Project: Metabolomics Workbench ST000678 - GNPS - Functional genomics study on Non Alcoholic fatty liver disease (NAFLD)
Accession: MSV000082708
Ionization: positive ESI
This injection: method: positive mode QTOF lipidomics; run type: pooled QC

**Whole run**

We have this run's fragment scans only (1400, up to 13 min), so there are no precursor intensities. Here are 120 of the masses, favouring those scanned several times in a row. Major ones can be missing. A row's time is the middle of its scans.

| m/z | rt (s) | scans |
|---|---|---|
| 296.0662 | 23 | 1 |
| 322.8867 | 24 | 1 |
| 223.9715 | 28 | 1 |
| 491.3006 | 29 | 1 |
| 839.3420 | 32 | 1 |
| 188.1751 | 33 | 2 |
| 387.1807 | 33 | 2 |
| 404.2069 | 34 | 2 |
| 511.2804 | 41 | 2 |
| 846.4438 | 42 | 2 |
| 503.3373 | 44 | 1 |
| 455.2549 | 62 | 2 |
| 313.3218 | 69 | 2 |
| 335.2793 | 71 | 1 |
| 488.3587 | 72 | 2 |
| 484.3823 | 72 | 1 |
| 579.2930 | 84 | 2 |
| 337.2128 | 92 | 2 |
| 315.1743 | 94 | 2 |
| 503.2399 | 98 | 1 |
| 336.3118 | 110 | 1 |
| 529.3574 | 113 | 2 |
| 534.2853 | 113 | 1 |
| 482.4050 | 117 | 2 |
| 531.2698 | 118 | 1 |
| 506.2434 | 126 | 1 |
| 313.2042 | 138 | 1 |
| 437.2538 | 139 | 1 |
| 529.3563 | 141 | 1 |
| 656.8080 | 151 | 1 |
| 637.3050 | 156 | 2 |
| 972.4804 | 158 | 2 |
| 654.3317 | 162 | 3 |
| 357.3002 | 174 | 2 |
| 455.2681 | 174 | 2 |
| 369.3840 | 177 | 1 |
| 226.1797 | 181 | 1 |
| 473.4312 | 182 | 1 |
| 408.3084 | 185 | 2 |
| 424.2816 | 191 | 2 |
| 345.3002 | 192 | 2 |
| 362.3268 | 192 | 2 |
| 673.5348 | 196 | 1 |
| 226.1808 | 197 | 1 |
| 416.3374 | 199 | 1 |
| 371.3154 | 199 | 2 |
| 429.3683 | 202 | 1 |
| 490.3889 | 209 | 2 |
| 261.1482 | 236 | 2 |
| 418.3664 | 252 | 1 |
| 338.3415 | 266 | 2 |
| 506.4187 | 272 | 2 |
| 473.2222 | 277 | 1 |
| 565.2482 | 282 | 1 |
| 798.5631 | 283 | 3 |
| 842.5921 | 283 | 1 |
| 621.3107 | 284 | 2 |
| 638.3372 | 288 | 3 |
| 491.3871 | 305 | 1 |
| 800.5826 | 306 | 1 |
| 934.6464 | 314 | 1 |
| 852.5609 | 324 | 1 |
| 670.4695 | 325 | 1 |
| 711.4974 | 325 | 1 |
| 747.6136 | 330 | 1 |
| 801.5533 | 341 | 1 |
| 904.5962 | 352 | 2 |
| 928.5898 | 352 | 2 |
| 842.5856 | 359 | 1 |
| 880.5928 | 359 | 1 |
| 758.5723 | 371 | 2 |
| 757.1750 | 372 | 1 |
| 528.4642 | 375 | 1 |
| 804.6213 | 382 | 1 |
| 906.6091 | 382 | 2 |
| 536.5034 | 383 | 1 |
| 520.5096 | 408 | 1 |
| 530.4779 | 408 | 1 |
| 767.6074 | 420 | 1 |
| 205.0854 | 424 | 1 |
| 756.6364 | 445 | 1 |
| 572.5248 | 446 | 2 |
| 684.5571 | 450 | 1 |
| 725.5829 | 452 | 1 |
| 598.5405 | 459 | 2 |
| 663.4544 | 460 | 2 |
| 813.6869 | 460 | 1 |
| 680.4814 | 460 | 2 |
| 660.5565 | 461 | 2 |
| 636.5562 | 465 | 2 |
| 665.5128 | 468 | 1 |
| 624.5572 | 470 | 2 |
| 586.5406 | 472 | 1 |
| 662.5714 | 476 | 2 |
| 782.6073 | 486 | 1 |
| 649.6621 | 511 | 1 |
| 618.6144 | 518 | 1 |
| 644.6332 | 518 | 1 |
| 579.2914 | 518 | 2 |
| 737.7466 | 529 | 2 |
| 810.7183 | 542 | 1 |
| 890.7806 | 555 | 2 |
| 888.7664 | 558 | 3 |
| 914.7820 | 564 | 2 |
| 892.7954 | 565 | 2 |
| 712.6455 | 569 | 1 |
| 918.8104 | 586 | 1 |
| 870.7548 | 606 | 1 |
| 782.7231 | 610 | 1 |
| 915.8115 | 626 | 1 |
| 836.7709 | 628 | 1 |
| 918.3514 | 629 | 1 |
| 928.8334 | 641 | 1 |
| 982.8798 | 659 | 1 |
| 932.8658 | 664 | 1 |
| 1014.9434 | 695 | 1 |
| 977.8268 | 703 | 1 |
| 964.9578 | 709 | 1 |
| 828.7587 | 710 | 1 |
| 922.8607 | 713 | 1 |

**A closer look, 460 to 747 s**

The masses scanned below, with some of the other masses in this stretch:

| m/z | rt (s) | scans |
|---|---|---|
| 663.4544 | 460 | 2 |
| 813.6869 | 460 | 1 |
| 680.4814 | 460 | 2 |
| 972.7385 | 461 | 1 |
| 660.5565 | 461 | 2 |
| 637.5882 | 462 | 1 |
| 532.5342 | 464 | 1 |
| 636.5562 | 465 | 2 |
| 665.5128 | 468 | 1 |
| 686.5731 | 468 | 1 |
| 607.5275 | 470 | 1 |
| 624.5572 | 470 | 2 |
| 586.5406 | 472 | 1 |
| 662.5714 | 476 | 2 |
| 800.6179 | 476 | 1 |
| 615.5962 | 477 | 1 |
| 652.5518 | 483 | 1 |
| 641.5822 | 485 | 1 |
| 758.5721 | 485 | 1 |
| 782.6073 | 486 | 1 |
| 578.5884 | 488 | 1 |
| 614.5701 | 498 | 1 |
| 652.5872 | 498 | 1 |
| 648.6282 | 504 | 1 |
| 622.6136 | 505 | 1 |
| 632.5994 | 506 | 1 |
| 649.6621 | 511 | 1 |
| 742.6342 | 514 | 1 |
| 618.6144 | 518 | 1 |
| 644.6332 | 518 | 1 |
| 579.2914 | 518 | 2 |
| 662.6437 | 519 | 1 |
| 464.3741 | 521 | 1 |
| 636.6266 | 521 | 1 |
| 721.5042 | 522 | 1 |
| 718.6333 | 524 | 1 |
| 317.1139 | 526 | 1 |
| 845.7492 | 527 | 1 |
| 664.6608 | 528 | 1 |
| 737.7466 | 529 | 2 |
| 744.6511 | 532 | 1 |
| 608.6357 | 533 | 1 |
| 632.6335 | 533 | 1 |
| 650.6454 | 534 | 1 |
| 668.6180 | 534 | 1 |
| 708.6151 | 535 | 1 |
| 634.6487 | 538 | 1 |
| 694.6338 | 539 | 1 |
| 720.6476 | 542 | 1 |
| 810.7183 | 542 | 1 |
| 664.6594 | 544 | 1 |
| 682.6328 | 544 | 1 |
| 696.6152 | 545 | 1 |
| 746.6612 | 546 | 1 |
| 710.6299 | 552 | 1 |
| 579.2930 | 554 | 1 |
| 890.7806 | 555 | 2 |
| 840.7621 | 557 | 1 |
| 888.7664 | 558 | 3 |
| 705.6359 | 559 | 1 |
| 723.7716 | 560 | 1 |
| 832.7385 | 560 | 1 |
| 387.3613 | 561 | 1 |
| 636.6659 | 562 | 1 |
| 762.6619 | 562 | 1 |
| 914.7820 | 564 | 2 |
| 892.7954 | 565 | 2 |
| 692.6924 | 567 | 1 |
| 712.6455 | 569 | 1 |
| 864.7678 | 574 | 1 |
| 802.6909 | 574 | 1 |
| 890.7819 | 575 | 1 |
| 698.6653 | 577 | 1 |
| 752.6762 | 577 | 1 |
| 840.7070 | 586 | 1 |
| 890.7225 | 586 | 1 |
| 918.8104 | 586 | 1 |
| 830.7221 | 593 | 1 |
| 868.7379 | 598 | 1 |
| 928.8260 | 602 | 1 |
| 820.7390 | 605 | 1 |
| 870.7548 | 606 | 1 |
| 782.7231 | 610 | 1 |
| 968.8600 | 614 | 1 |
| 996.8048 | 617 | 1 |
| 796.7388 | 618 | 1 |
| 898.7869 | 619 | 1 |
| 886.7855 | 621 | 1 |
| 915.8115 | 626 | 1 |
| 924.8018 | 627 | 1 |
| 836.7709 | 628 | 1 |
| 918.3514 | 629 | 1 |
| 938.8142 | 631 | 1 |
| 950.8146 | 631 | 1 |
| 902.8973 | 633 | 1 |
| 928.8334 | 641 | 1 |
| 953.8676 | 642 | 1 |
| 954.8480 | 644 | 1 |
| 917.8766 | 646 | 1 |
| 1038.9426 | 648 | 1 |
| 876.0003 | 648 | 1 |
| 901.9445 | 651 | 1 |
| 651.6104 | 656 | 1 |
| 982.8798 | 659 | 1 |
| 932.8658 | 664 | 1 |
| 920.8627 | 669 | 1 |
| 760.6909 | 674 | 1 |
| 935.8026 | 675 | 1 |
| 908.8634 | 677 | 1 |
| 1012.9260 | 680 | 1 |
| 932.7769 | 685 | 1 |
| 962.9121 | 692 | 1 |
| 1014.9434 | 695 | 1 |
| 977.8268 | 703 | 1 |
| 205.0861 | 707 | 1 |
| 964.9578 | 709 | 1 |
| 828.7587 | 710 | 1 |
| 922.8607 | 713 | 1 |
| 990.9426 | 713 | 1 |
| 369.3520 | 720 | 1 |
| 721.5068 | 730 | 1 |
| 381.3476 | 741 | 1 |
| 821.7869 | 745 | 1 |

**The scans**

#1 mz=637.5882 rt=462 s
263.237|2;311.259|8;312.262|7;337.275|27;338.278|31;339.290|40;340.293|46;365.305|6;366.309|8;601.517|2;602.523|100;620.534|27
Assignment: Ion formula probably C39H77N2O4+. Some main peaks are unassigned, so the spectrum may be mixed.

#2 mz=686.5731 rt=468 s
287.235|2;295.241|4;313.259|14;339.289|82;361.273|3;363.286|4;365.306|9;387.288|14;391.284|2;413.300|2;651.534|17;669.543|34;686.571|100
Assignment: The fragments point to diacylglycerol: DG 18:1_22:5, C43H72O5, [M+NH4]+. Double-bond positions are not determined.
Peak formulas, by exact mass:
- 295.241 = C22H31+
- 339.289 = C21H39O3+
- 365.306 = C23H41O3+
- 387.288 = C25H39O3+
- 651.534 = C43H71O4+
- 669.543 = C43H73O5+
- 686.571 = C43H76NO5+ precursor

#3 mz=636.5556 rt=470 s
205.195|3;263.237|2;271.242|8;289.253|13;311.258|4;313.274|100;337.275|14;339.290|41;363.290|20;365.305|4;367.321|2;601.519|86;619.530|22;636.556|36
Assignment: Lipid: DG 36:3 (C39H70O5, [M+NH4]+). Sum composition; the individual chains are not resolved.
Peak formulas, by exact mass:
- 271.242 = C20H31+
- 289.253 = C20H33O+
- 311.258 = C19H35O3+
- 313.274 = C19H37O3+
- 337.275 = C21H37O3+
- 339.290 = C21H39O3+
- 363.290 = C23H39O3+
- 365.305 = C23H41O3+
- 601.519 = C39H69O4+
- 619.530 = C39H71O5+
- 636.556 = C39H74NO5+ precursor

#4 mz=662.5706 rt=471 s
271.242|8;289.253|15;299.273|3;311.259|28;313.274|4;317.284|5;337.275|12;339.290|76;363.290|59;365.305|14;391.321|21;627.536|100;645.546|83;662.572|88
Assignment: diacylglycerol; DG 38:4; C41H72O5; [M+NH4]+. Sum composition; the individual chains are not resolved.
Peak formulas, by exact mass:
- 271.242 = C20H31+
- 289.253 = C20H33O+
- 311.259 = C19H35O3+
- 317.284 = C22H37O+
- 337.275 = C21H37O3+
- 339.290 = C21H39O3+
- 363.290 = C23H39O3+
- 365.305 = C23H41O3+
- 391.321 = C25H43O3+
- 627.536 = C41H71O4+
- 645.546 = C41H73O5+
- 662.572 = C41H76NO5+ precursor

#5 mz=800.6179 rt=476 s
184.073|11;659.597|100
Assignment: Composition C45H87NO8P+; not identified further.
Peak formulas, by exact mass:
- 184.073 = C5H15NO4P+
- 659.597 = C43H79O4+

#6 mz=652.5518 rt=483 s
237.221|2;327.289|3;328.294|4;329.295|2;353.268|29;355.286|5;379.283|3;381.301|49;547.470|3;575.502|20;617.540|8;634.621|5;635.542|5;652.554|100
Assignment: C39H74NO6+; most likely C39H70O6 as [M+NH4]+. No structure assigned. Class: Glycerolipids.
Peak formulas, by exact mass:
- 237.221 = C16H29O+
- 327.289 = C20H39O3+
- 353.268 = C21H37O4+
- 355.286 = C21H39O4+
- 379.283 = C23H39O4+
- 381.301 = C23H41O4+
- 547.470 = C35H63O4+
- 575.502 = C37H67O4+
- 617.540 = C39H71NO4+•
- 652.554 = C39H74NO6+ precursor

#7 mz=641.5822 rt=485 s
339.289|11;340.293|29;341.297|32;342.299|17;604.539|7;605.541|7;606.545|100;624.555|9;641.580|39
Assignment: Composition C38H77N2O5+; not identified further. Another ion of the same compound would help confirm this.
Peak formulas, by exact mass:
- 339.289 = C21H39O3+
- 341.297 = C23H37N2+
- 342.299 = C20H40NO3+
- 606.545 = C38H72NO4+
- 624.555 = C38H74NO5+
- 641.580 = C38H77N2O5+ precursor

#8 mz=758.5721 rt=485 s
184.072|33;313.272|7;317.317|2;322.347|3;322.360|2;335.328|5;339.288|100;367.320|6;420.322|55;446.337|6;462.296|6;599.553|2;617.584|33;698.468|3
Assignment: Probably PC 34:2, C42H80NO8P, as [M+H]+.
Peak formulas, by exact mass:
- 313.272 = C19H37O3+
- 339.288 = C21H39O3+
- 367.320 = C23H43O3+
- 420.322 = C22H47NO4P+
- 446.337 = C24H49NO4P+
- 462.296 = C23H45NO6P+
- 617.584 = C41H77O3+

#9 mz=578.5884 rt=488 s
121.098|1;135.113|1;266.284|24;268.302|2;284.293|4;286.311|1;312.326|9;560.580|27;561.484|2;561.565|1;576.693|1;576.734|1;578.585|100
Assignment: Composition C38H76NO2+; not identified further.
Peak formulas, by exact mass:
- 266.284 = C18H36N+
- 284.293 = C18H38NO+
- 312.326 = C20H42NO+
- 560.580 = C38H74NO+
- 578.585 = C38H76NO2+ precursor

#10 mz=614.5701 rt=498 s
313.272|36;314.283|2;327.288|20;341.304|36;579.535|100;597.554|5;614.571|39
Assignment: diacylglycerol; DG 34:0; C37H72O5; [M+NH4]+. Only the total of carbons and double bonds is known.
Peak formulas, by exact mass:
- 313.272 = C19H37O3+
- 327.288 = C20H39O3+
- 341.304 = C21H41O3+
- 579.535 = C37H71O4+
- 614.571 = C37H76NO5+ precursor

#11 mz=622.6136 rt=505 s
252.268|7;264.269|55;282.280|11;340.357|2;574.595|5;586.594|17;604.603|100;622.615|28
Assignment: The fragments point to ceramide: Cer 18:1;O2/22:0, C40H79NO3, [M+H]+. Double-bond positions are not determined.
Peak formulas, by exact mass:
- 252.268 = C17H34N+
- 264.269 = C18H34N+
- 282.280 = C18H36NO+
- 586.594 = C40H76NO+
- 604.603 = C40H78NO2+
- 622.615 = C40H80NO3+ precursor

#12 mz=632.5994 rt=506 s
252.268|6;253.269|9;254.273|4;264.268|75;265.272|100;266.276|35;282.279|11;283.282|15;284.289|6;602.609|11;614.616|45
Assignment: [M+H]+ of Cer 18:1;O2/23:2, C41H77NO3 (rule-based lipid annotation). Double-bond positions are not determined.
Peak formulas, by exact mass:
- 252.268 = C17H34N+
- 264.268 = C18H34N+
- 282.279 = C18H36NO+

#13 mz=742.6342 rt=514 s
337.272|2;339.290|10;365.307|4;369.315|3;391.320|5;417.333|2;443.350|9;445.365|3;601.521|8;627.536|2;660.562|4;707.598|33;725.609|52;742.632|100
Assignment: Ion formula probably C47H84NO5+.
Peak formulas, by exact mass:
- 339.290 = C21H39O3+
- 369.315 = C26H41O+
- 391.320 = C25H43O3+
- 443.350 = C29H47O3+
- 601.521 = C39H69O4+
- 707.598 = C47H79O4+
- 725.609 = C47H81O5+
- 742.632 = C47H84NO5+ precursor

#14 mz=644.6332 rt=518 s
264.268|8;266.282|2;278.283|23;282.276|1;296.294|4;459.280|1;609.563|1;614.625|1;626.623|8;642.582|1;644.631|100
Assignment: Composition C43H82NO2+; not identified further. Class: Sphingolipids.
Peak formulas, by exact mass:
- 264.268 = C18H34N+
- 278.283 = C19H36N+
- 296.294 = C19H38NO+
- 614.625 = C42H80NO+
- 626.623 = C43H80NO+
- 644.631 = C43H82NO2+ precursor

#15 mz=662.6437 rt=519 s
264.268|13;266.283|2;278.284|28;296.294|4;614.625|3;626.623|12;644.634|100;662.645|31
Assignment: A weak lead: Cer 43:2;O2, C43H83NO3, [M+H]+.
Peak formulas, by exact mass:
- 264.268 = C18H34N+
- 278.284 = C19H36N+
- 296.294 = C19H38NO+
- 626.623 = C43H80NO+
- 644.634 = C43H82NO2+
- 662.645 = C43H84NO3+ precursor

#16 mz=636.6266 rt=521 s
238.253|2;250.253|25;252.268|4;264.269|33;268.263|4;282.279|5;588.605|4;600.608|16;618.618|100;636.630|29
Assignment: Lipid: Cer 41:1;O2 (C41H81NO3, [M+H]+). Only the total of carbons and double bonds is known.
Peak formulas, by exact mass:
- 250.253 = C17H32N+
- 264.269 = C18H34N+
- 268.263 = C17H34NO+
- 282.279 = C18H36NO+
- 588.605 = C40H78NO+
- 600.608 = C41H78NO+
- 618.618 = C41H80NO2+
- 636.630 = C41H82NO3+ precursor

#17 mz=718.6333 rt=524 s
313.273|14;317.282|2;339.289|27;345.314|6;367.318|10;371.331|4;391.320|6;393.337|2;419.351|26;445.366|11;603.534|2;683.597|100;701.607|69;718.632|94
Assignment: Level 3: DG 42:4 | C45H80O5 | [M+NH4]+. Sum composition; the individual chains are not resolved.
Peak formulas, by exact mass:
- 313.273 = C19H37O3+
- 339.289 = C21H39O3+
- 345.314 = C24H41O+
- 391.320 = C25H43O3+
- 419.351 = C27H47O3+
- 445.366 = C29H49O3+
- 683.597 = C45H79O4+
- 701.607 = C45H81O5+
- 718.632 = C45H84NO5+ precursor

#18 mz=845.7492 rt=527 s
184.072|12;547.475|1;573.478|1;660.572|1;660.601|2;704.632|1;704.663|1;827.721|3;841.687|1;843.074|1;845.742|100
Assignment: Level 3: SM 44:0;O2 | C49H101N2O6P | [M+H]+. Sum composition; the individual chains are not resolved.
Peak formulas, by exact mass:
- 573.478 = C32H66N2O4P+
- 660.572 = C38H79NO5P+
- 704.632 = C41H87NO5P+
- 845.742 = C49H102N2O6P+ precursor

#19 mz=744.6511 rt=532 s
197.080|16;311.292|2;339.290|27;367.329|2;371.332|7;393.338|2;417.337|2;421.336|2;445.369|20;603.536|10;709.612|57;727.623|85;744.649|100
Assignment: diacylglycerol; DG 18:1_26:4; C47H82O5; [M+NH4]+.
Peak formulas, by exact mass:
- 339.290 = C21H39O3+
- 371.332 = C26H43O+
- 445.369 = C29H49O3+
- 603.536 = C39H71O4+
- 709.612 = C47H81O4+
- 727.623 = C47H83O5+
- 744.649 = C47H86NO5+ precursor

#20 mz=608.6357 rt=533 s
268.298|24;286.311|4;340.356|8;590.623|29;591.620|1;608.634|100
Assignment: C40H82NO2+; most likely C40H81NO2 as [M+H]+. No structure assigned. Class: Fatty Acyls.
Peak formulas, by exact mass:
- 268.298 = C18H38N+
- 286.311 = C18H40NO+
- 340.356 = C22H46NO+
- 590.623 = C40H80NO+
- 608.634 = C40H82NO2+ precursor

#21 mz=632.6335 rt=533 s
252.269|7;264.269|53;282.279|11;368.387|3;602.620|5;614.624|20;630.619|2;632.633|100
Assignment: Composition C42H82NO2+; not identified further. Class: Sphingolipids.
Peak formulas, by exact mass:
- 252.269 = C17H34N+
- 264.269 = C18H34N+
- 282.279 = C18H36NO+
- 368.387 = C24H50NO+
- 614.624 = C42H80NO+
- 632.633 = C42H82NO2+ precursor

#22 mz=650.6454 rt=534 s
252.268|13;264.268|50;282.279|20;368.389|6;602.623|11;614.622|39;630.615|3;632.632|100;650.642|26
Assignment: Level 3: Cer 18:1;O2/24:0 | C42H83NO3 | [M+H]+.
Peak formulas, by exact mass:
- 252.268 = C17H34N+
- 264.268 = C18H34N+
- 282.279 = C18H36NO+
- 368.389 = C24H50NO+
- 602.623 = C41H80NO+
- 614.622 = C42H80NO+
- 632.632 = C42H82NO2+
- 650.642 = C42H84NO3+ precursor

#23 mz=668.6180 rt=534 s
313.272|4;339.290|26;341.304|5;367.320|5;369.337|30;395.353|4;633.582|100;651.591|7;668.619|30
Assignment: [M+NH4]+ of DG 18:1_20:0, C41H78O5 (rule-based lipid annotation). Double-bond positions are not determined.
Peak formulas, by exact mass:
- 313.272 = C19H37O3+
- 339.290 = C21H39O3+
- 341.304 = C21H41O3+
- 367.320 = C23H43O3+
- 369.337 = C23H45O3+
- 395.353 = C25H47O3+
- 633.582 = C41H77O4+
- 651.591 = C41H79O5+
- 668.619 = C41H82NO5+ precursor

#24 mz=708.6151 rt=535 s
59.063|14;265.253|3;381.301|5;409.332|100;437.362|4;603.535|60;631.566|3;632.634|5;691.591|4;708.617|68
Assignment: C43H82NO6+; most likely C43H78O6 as [M+NH4]+. No structure assigned. Class: Glycerolipids.
Peak formulas, by exact mass:
- 381.301 = C23H41O4+
- 409.332 = C25H45O4+
- 437.362 = C27H49O4+
- 603.535 = C39H71O4+
- 691.591 = C43H79O6+
- 708.617 = C43H82NO6+ precursor

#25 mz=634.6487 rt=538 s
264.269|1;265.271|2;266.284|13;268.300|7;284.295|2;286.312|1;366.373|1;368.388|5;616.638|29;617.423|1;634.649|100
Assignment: Composition C42H84NO2+; not identified further.
Peak formulas, by exact mass:
- 266.284 = C18H36N+
- 268.300 = C18H38N+
- 284.295 = C18H38NO+
- 368.388 = C24H50NO+
- 616.638 = C42H82NO+
- 634.649 = C42H84NO2+ precursor

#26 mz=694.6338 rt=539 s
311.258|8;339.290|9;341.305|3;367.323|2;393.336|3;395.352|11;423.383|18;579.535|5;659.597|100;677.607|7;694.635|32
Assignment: C43H84NO5+; most likely C43H80O5 as [M+NH4]+. No structure assigned. Class: Glycerolipids.
Peak formulas, by exact mass:
- 311.258 = C19H35O3+
- 339.290 = C21H39O3+
- 395.352 = C25H47O3+
- 423.383 = C27H51O3+
- 579.535 = C37H71O4+
- 659.597 = C43H79O4+
- 677.607 = C43H81O5+
- 694.635 = C43H84NO5+ precursor

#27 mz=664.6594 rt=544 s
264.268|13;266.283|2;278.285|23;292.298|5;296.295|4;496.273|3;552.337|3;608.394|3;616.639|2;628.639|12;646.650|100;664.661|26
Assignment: C43H86NO3+; most likely C43H85NO3 as [M+H]+. No structure assigned.
Peak formulas, by exact mass:
- 264.268 = C18H34N+
- 278.285 = C19H36N+
- 628.639 = C43H82NO+
- 646.650 = C43H84NO2+
- 664.661 = C43H86NO3+ precursor

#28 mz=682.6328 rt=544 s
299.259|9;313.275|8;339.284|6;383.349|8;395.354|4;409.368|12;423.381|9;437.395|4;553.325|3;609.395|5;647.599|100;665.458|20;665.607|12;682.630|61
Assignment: Ion formula probably C42H84NO5+.
Peak formulas, by exact mass:
- 299.259 = C18H35O3+
- 313.275 = C19H37O3+
- 395.354 = C25H47O3+
- 409.368 = C26H49O3+
- 423.381 = C27H51O3+
- 647.599 = C42H79O4+
- 665.607 = C42H81O5+
- 682.630 = C42H84NO5+ precursor

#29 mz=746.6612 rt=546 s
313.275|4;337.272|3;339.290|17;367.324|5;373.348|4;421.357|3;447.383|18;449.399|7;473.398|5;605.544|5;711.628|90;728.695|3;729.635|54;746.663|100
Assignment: C47H88NO5+; most likely C47H84O5 as [M+NH4]+. No structure assigned.
Peak formulas, by exact mass:
- 313.275 = C19H37O3+
- 339.290 = C21H39O3+
- 373.348 = C26H45O+
- 447.383 = C29H51O3+
- 449.399 = C29H53O3+
- 473.398 = C31H53O3+
- 711.628 = C47H83O4+
- 729.635 = C47H85O5+
- 746.663 = C47H88NO5+ precursor

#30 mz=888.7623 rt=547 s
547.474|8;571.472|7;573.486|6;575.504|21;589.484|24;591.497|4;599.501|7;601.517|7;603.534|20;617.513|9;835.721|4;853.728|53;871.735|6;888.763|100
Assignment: C55H102NO7+; most likely C55H98O7 as [M+NH4]+. No structure assigned.
Peak formulas, by exact mass:
- 547.474 = C35H63O4+
- 571.472 = C37H63O4+
- 573.486 = C37H65O4+
- 575.504 = C37H67O4+
- 589.484 = C37H65O5+
- 591.497 = C37H67O5+
- 599.501 = C39H67O4+
- 601.517 = C39H69O4+
- 603.534 = C39H71O4+
- 617.513 = C39H69O5+
- 835.721 = C55H95O5+
- 853.728 = C55H97O6+
- 871.735 = C55H99O7+
- 888.763 = C55H102NO7+ precursor

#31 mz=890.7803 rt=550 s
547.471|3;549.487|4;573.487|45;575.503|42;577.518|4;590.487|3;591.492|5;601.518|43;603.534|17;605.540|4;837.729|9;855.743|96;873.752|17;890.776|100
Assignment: Ion formula probably C55H104NO7+.
Peak formulas, by exact mass:
- 573.487 = C37H65O4+
- 575.503 = C37H67O4+
- 577.518 = C37H69O4+
- 601.518 = C39H69O4+
- 603.534 = C39H71O4+
- 837.729 = C55H97O5+
- 855.743 = C55H99O6+
- 873.752 = C55H101O7+
- 890.776 = C55H104NO7+ precursor

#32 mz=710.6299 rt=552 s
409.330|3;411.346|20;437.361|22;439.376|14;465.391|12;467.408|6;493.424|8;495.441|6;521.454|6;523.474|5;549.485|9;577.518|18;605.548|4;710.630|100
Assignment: Level 3: TG 40:1 | C43H80O6 | [M+NH4]+.
Peak formulas, by exact mass:
- 409.330 = C25H45O4+
- 411.346 = C25H47O4+
- 437.361 = C27H49O4+
- 439.376 = C27H51O4+
- 467.408 = C29H55O4+
- 493.424 = C31H57O4+
- 495.441 = C31H59O4+
- 521.454 = C33H61O4+
- 523.474 = C33H63O4+
- 549.485 = C35H65O4+
- 577.518 = C37H69O4+
- 605.548 = C39H73O4+
- 710.630 = C43H84NO6+ precursor

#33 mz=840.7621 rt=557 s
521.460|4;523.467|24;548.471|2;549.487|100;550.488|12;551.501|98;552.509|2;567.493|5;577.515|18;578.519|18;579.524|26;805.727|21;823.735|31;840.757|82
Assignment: Ion formula probably C51H100NO7+. The selected precursor is its M+2 isotope peak.

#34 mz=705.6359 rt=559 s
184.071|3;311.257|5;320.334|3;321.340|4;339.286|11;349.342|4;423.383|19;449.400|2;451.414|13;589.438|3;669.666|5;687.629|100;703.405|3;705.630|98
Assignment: Formula candidates: C45H85O5+ 0.79. If right, neutral C45H84O5, [M+H]+. Assuming C45H85O5+: peaks explained: 687.629 C45H83O4+, 451.414 C29H55O3+, 423.383 C27H51O3+, 311.257 C19H35O3+.

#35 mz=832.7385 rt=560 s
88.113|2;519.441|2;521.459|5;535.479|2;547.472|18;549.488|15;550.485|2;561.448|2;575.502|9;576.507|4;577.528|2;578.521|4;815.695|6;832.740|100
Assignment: [M+NH4]+ of TG 49:3, C52H94O6 (rule-based lipid annotation).
Peak formulas, by exact mass:
- 519.441 = C33H59O4+
- 521.459 = C33H61O4+
- 547.472 = C35H63O4+
- 549.488 = C35H65O4+
- 550.485 = C34H64NO4+
- 575.502 = C37H67O4+
- 832.740 = C52H98NO6+ precursor

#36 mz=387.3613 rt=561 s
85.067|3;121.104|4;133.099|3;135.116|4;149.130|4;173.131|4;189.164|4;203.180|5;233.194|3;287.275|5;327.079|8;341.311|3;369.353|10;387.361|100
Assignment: Composition C27H47O+; not identified further.

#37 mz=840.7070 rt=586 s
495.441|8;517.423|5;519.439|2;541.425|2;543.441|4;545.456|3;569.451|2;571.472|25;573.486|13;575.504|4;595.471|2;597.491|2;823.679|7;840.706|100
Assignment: Lipid: TG 50:6 (C53H90O6, [M+NH4]+).
Peak formulas, by exact mass:
- 495.441 = C31H59O4+
- 517.423 = C33H57O4+
- 519.439 = C33H59O4+
- 541.425 = C35H57O4+
- 543.441 = C35H59O4+
- 545.456 = C35H61O4+
- 571.472 = C37H63O4+
- 573.486 = C37H65O4+
- 575.504 = C37H67O4+
- 595.471 = C39H63O4+
- 823.679 = C53H91O6+
- 840.706 = C53H94NO6+ precursor

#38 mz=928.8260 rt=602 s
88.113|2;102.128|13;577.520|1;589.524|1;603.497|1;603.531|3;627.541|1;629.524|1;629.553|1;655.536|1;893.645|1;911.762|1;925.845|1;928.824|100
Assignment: Low-mass fragments fit 102.128 C6H16N+, 88.113 C5H14N+.

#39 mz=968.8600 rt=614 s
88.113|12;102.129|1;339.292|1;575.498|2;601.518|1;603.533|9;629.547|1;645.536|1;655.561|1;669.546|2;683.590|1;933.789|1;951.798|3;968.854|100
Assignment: Ion formula probably C62H112NO6+. The selected precursor is its M+2 isotope peak.

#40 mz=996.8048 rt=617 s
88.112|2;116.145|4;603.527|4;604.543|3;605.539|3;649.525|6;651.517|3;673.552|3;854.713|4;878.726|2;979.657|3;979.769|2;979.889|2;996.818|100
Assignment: Ion formula probably C65H106NO6+.
Peak formulas, by exact mass:
- 605.539 = C38H71NO4+•
- 673.552 = C46H73O3+
- 854.713 = C58H94O4+•
- 878.726 = C56H96NO6+

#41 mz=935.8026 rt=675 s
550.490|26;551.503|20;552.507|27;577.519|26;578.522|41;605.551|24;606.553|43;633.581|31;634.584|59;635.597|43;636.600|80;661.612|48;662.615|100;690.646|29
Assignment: Ion formula probably C61H107O6+. This spectrum alone may not be enough to confirm it.

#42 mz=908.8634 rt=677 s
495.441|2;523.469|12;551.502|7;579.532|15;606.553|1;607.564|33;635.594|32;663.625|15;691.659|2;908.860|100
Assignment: [M+NH4]+ of TG 54:0, C57H110O6 (rule-based lipid annotation). Sum composition; the individual chains are not resolved.
Peak formulas, by exact mass:
- 495.441 = C31H59O4+
- 523.469 = C33H63O4+
- 551.502 = C35H67O4+
- 579.532 = C37H71O4+
- 607.564 = C39H75O4+
- 635.594 = C41H79O4+
- 691.659 = C45H87O4+
- 908.860 = C57H114NO6+ precursor

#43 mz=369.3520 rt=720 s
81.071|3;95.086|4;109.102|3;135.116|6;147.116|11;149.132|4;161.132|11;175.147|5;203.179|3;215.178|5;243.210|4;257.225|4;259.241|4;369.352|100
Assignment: [M+H-H2O]+ of C27H46O; best candidate, uncertain: Cholesterol, CC(C)CCCC(C)C1CCC2C3CC=C4CC(O)CCC4(C)C3CCC12C. Class: Steroids and steroid derivatives.
Peak formulas, by exact mass:
- 95.086 = C7H11+
- 109.102 = C8H13+
- 135.116 = C10H15+
- 147.116 = C11H15+
- 149.132 = C11H17+
- 161.132 = C12H17+
- 175.147 = C13H19+
- 203.179 = C15H23+
- 215.178 = C16H23+
- 243.210 = C18H27+
- 257.225 = C19H29+
- 259.241 = C19H31+
- 369.352 = C27H45+ precursor
Ranked candidates for C27H46O [M+H-H2O]+:
- Cholesterol, CC(C)CCCC(C)C1CCC2C3CC=C4CC(O)CCC4(C)C3CCC12C: 61%
- not listed: 39%

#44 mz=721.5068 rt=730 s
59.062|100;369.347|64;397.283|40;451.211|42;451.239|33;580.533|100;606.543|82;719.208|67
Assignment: Ion formula probably C44H70N2O4P+. Another ion of the same compound would help confirm this.

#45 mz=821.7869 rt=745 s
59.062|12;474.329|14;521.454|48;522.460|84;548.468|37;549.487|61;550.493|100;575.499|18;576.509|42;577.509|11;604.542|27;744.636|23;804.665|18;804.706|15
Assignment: Ion formula probably C55H101N2O2+. Another ion of the same compound would help confirm this.

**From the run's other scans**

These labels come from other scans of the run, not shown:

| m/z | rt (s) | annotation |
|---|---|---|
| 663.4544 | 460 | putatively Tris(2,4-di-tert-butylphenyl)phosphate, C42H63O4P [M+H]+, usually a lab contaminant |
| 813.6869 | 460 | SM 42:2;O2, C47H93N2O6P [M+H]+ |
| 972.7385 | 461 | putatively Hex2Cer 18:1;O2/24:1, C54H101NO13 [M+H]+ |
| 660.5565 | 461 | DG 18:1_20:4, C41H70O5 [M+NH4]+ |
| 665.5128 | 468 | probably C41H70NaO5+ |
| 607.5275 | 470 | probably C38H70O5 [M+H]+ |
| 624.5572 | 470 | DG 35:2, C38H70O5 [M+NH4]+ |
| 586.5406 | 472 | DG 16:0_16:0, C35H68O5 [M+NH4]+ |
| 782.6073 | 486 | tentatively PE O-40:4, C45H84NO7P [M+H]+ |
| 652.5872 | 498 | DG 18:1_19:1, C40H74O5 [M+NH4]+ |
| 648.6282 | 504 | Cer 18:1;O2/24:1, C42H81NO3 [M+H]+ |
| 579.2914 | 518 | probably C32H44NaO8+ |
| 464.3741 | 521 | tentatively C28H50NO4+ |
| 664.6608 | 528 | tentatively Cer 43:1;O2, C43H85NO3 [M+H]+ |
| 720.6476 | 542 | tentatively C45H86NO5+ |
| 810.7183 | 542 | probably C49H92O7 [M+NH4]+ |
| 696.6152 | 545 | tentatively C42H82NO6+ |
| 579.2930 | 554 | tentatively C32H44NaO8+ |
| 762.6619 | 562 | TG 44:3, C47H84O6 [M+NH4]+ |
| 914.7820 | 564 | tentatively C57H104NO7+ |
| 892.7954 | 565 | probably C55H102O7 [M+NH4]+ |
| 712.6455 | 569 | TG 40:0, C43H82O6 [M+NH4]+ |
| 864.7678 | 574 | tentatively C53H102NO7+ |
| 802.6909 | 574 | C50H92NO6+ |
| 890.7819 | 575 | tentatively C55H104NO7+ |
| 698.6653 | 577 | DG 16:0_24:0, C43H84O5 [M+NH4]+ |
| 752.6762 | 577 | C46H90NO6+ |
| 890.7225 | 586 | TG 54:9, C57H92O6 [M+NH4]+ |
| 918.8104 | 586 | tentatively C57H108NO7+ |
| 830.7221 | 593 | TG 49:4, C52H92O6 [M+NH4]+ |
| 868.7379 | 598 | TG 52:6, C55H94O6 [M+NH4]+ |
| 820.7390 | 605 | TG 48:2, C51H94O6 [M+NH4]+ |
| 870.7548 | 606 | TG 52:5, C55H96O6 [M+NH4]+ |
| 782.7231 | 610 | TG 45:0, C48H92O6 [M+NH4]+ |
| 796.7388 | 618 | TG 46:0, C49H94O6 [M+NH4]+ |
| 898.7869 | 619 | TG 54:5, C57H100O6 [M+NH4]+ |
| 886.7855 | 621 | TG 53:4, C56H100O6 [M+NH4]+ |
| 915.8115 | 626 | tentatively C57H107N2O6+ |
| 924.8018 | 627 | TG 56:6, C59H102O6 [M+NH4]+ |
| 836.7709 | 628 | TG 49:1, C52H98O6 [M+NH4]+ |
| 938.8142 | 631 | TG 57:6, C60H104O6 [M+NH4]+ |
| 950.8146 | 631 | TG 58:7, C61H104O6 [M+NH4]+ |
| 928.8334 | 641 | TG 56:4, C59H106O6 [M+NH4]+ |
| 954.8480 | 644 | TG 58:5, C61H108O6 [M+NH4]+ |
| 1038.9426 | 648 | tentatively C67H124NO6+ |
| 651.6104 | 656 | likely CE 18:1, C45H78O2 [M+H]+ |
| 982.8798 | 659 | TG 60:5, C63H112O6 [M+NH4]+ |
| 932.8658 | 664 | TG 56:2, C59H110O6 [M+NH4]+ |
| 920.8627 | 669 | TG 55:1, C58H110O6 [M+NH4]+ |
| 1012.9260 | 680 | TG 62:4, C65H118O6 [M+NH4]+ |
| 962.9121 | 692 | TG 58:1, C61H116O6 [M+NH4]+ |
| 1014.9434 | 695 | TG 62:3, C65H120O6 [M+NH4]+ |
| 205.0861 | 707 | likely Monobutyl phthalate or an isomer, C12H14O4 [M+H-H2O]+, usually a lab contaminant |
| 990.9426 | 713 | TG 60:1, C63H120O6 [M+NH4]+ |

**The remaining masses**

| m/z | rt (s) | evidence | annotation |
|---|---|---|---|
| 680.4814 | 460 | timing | probably [M+NH4]+ of the molecule that gives 663.4544 (putatively Tris(2,4-di-tert-butylphenyl)phosphate), usually a lab contaminant |
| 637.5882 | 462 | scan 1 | tentatively C39H77N2O4+ (the spectrum may be mixed) |
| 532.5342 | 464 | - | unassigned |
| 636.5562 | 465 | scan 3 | DG 36:3, C39H70O5 [M+NH4]+ |
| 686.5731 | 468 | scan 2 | DG 18:1_22:5, C43H72O5 [M+NH4]+ |
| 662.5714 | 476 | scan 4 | DG 38:4, C41H72O5 [M+NH4]+ |
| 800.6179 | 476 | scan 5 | C45H87NO8P+ |
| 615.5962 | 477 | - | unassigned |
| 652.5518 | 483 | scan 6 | probably C39H70O6 [M+NH4]+ |
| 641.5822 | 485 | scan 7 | probably C38H77N2O5+ |
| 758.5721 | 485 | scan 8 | likely PC 34:2, C42H80NO8P [M+H]+ |
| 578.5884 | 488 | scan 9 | C38H76NO2+ |
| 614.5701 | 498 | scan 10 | DG 34:0, C37H72O5 [M+NH4]+ |
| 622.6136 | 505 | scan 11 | Cer 18:1;O2/22:0, C40H79NO3 [M+H]+ |
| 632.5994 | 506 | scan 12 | Cer 18:1;O2/23:2, C41H77NO3 [M+H]+ |
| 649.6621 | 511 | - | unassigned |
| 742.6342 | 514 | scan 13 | tentatively C47H84NO5+ |
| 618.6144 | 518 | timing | probably [M+H-H2O]+ of the molecule that gives 636.6266 (Cer 41:1;O2) |
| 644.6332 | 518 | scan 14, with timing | probably [M+H-H2O]+ of the molecule that gives 662.6437 (tentatively Cer 43:2;O2) |
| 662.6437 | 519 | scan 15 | tentatively Cer 43:2;O2, C43H83NO3 [M+H]+ |
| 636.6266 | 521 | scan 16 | Cer 41:1;O2, C41H81NO3 [M+H]+ |
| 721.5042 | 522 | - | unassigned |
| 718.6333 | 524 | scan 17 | DG 42:4, C45H80O5 [M+NH4]+ |
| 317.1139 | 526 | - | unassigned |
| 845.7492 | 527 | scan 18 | SM 44:0;O2, C49H101N2O6P [M+H]+ |
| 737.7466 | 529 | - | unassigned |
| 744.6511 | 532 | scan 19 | DG 18:1_26:4, C47H82O5 [M+NH4]+ |
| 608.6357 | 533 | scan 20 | probably C40H81NO2 [M+H]+ |
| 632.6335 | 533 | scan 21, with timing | probably [M+H-H2O]+ of the molecule that gives 650.6454 (Cer 18:1;O2/24:0) |
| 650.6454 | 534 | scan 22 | Cer 18:1;O2/24:0, C42H83NO3 [M+H]+ |
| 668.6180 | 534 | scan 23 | DG 18:1_20:0, C41H78O5 [M+NH4]+ |
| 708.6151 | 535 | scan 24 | probably C43H78O6 [M+NH4]+ |
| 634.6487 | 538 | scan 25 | C42H84NO2+ |
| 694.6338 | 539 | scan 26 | probably C43H80O5 [M+NH4]+ |
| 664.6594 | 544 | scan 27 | probably C43H85NO3 [M+H]+ |
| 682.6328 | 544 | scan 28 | tentatively C42H84NO5+ |
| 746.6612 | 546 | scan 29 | probably C47H84O5 [M+NH4]+ |
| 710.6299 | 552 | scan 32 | TG 40:1, C43H80O6 [M+NH4]+ |
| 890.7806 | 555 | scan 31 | tentatively C55H104NO7+ |
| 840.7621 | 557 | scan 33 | perhaps an isotope peak of C51H100NO7+ |
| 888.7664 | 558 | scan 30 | probably C55H98O7 [M+NH4]+ |
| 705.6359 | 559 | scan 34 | unassigned |
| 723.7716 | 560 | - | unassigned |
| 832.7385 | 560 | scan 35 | TG 49:3, C52H94O6 [M+NH4]+ |
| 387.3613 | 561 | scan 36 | probably C27H47O+ |
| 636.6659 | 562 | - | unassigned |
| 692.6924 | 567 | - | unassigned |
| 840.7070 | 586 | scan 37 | TG 50:6, C53H90O6 [M+NH4]+ |
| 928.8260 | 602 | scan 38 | unassigned |
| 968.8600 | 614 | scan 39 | perhaps an isotope peak of C62H112NO6+ |
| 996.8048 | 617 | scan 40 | tentatively C65H106NO6+ |
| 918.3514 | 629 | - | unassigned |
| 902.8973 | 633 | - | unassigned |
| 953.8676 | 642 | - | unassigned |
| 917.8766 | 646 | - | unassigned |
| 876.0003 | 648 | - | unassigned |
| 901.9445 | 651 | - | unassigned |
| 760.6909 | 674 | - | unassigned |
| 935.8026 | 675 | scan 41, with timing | tentatively C61H107O6+, though it may just be [M+2Na-H]+ of the molecule that gives 908.8634 (TG 54:0) |
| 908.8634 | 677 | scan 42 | TG 54:0, C57H110O6 [M+NH4]+ |
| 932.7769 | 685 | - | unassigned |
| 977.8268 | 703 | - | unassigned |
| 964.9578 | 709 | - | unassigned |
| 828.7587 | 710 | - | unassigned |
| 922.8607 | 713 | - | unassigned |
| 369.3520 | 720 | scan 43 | tentatively Cholesterol, C27H46O [M+H-H2O]+ |
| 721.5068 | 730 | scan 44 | tentatively C44H70N2O4P+ |
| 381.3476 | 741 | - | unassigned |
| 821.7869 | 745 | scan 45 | tentatively C55H101N2O2+ |

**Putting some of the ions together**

- At 460 s, 2 masses probably come from one molecule, putatively Tris(2,4-di-tert-butylphenyl)phosphate (C42H63O4P), usually a lab contaminant: 663.4544 [M+H]+ and 680.4814 [M+NH4]+.
- At 519 s, 2 masses probably come from one molecule, tentatively Cer 43:2;O2 (C43H83NO3): 662.6437 [M+H]+ and 644.6332 [M+H-H2O]+.
- At 521 s, 2 masses probably come from one molecule, Cer 41:1;O2 (C41H81NO3): 636.6266 [M+H]+ and 618.6144 [M+H-H2O]+.
- At 534 s, 2 masses probably come from one molecule, Cer 18:1;O2/24:0 (C42H83NO3): 650.6454 [M+H]+ and 632.6335 [M+H-H2O]+.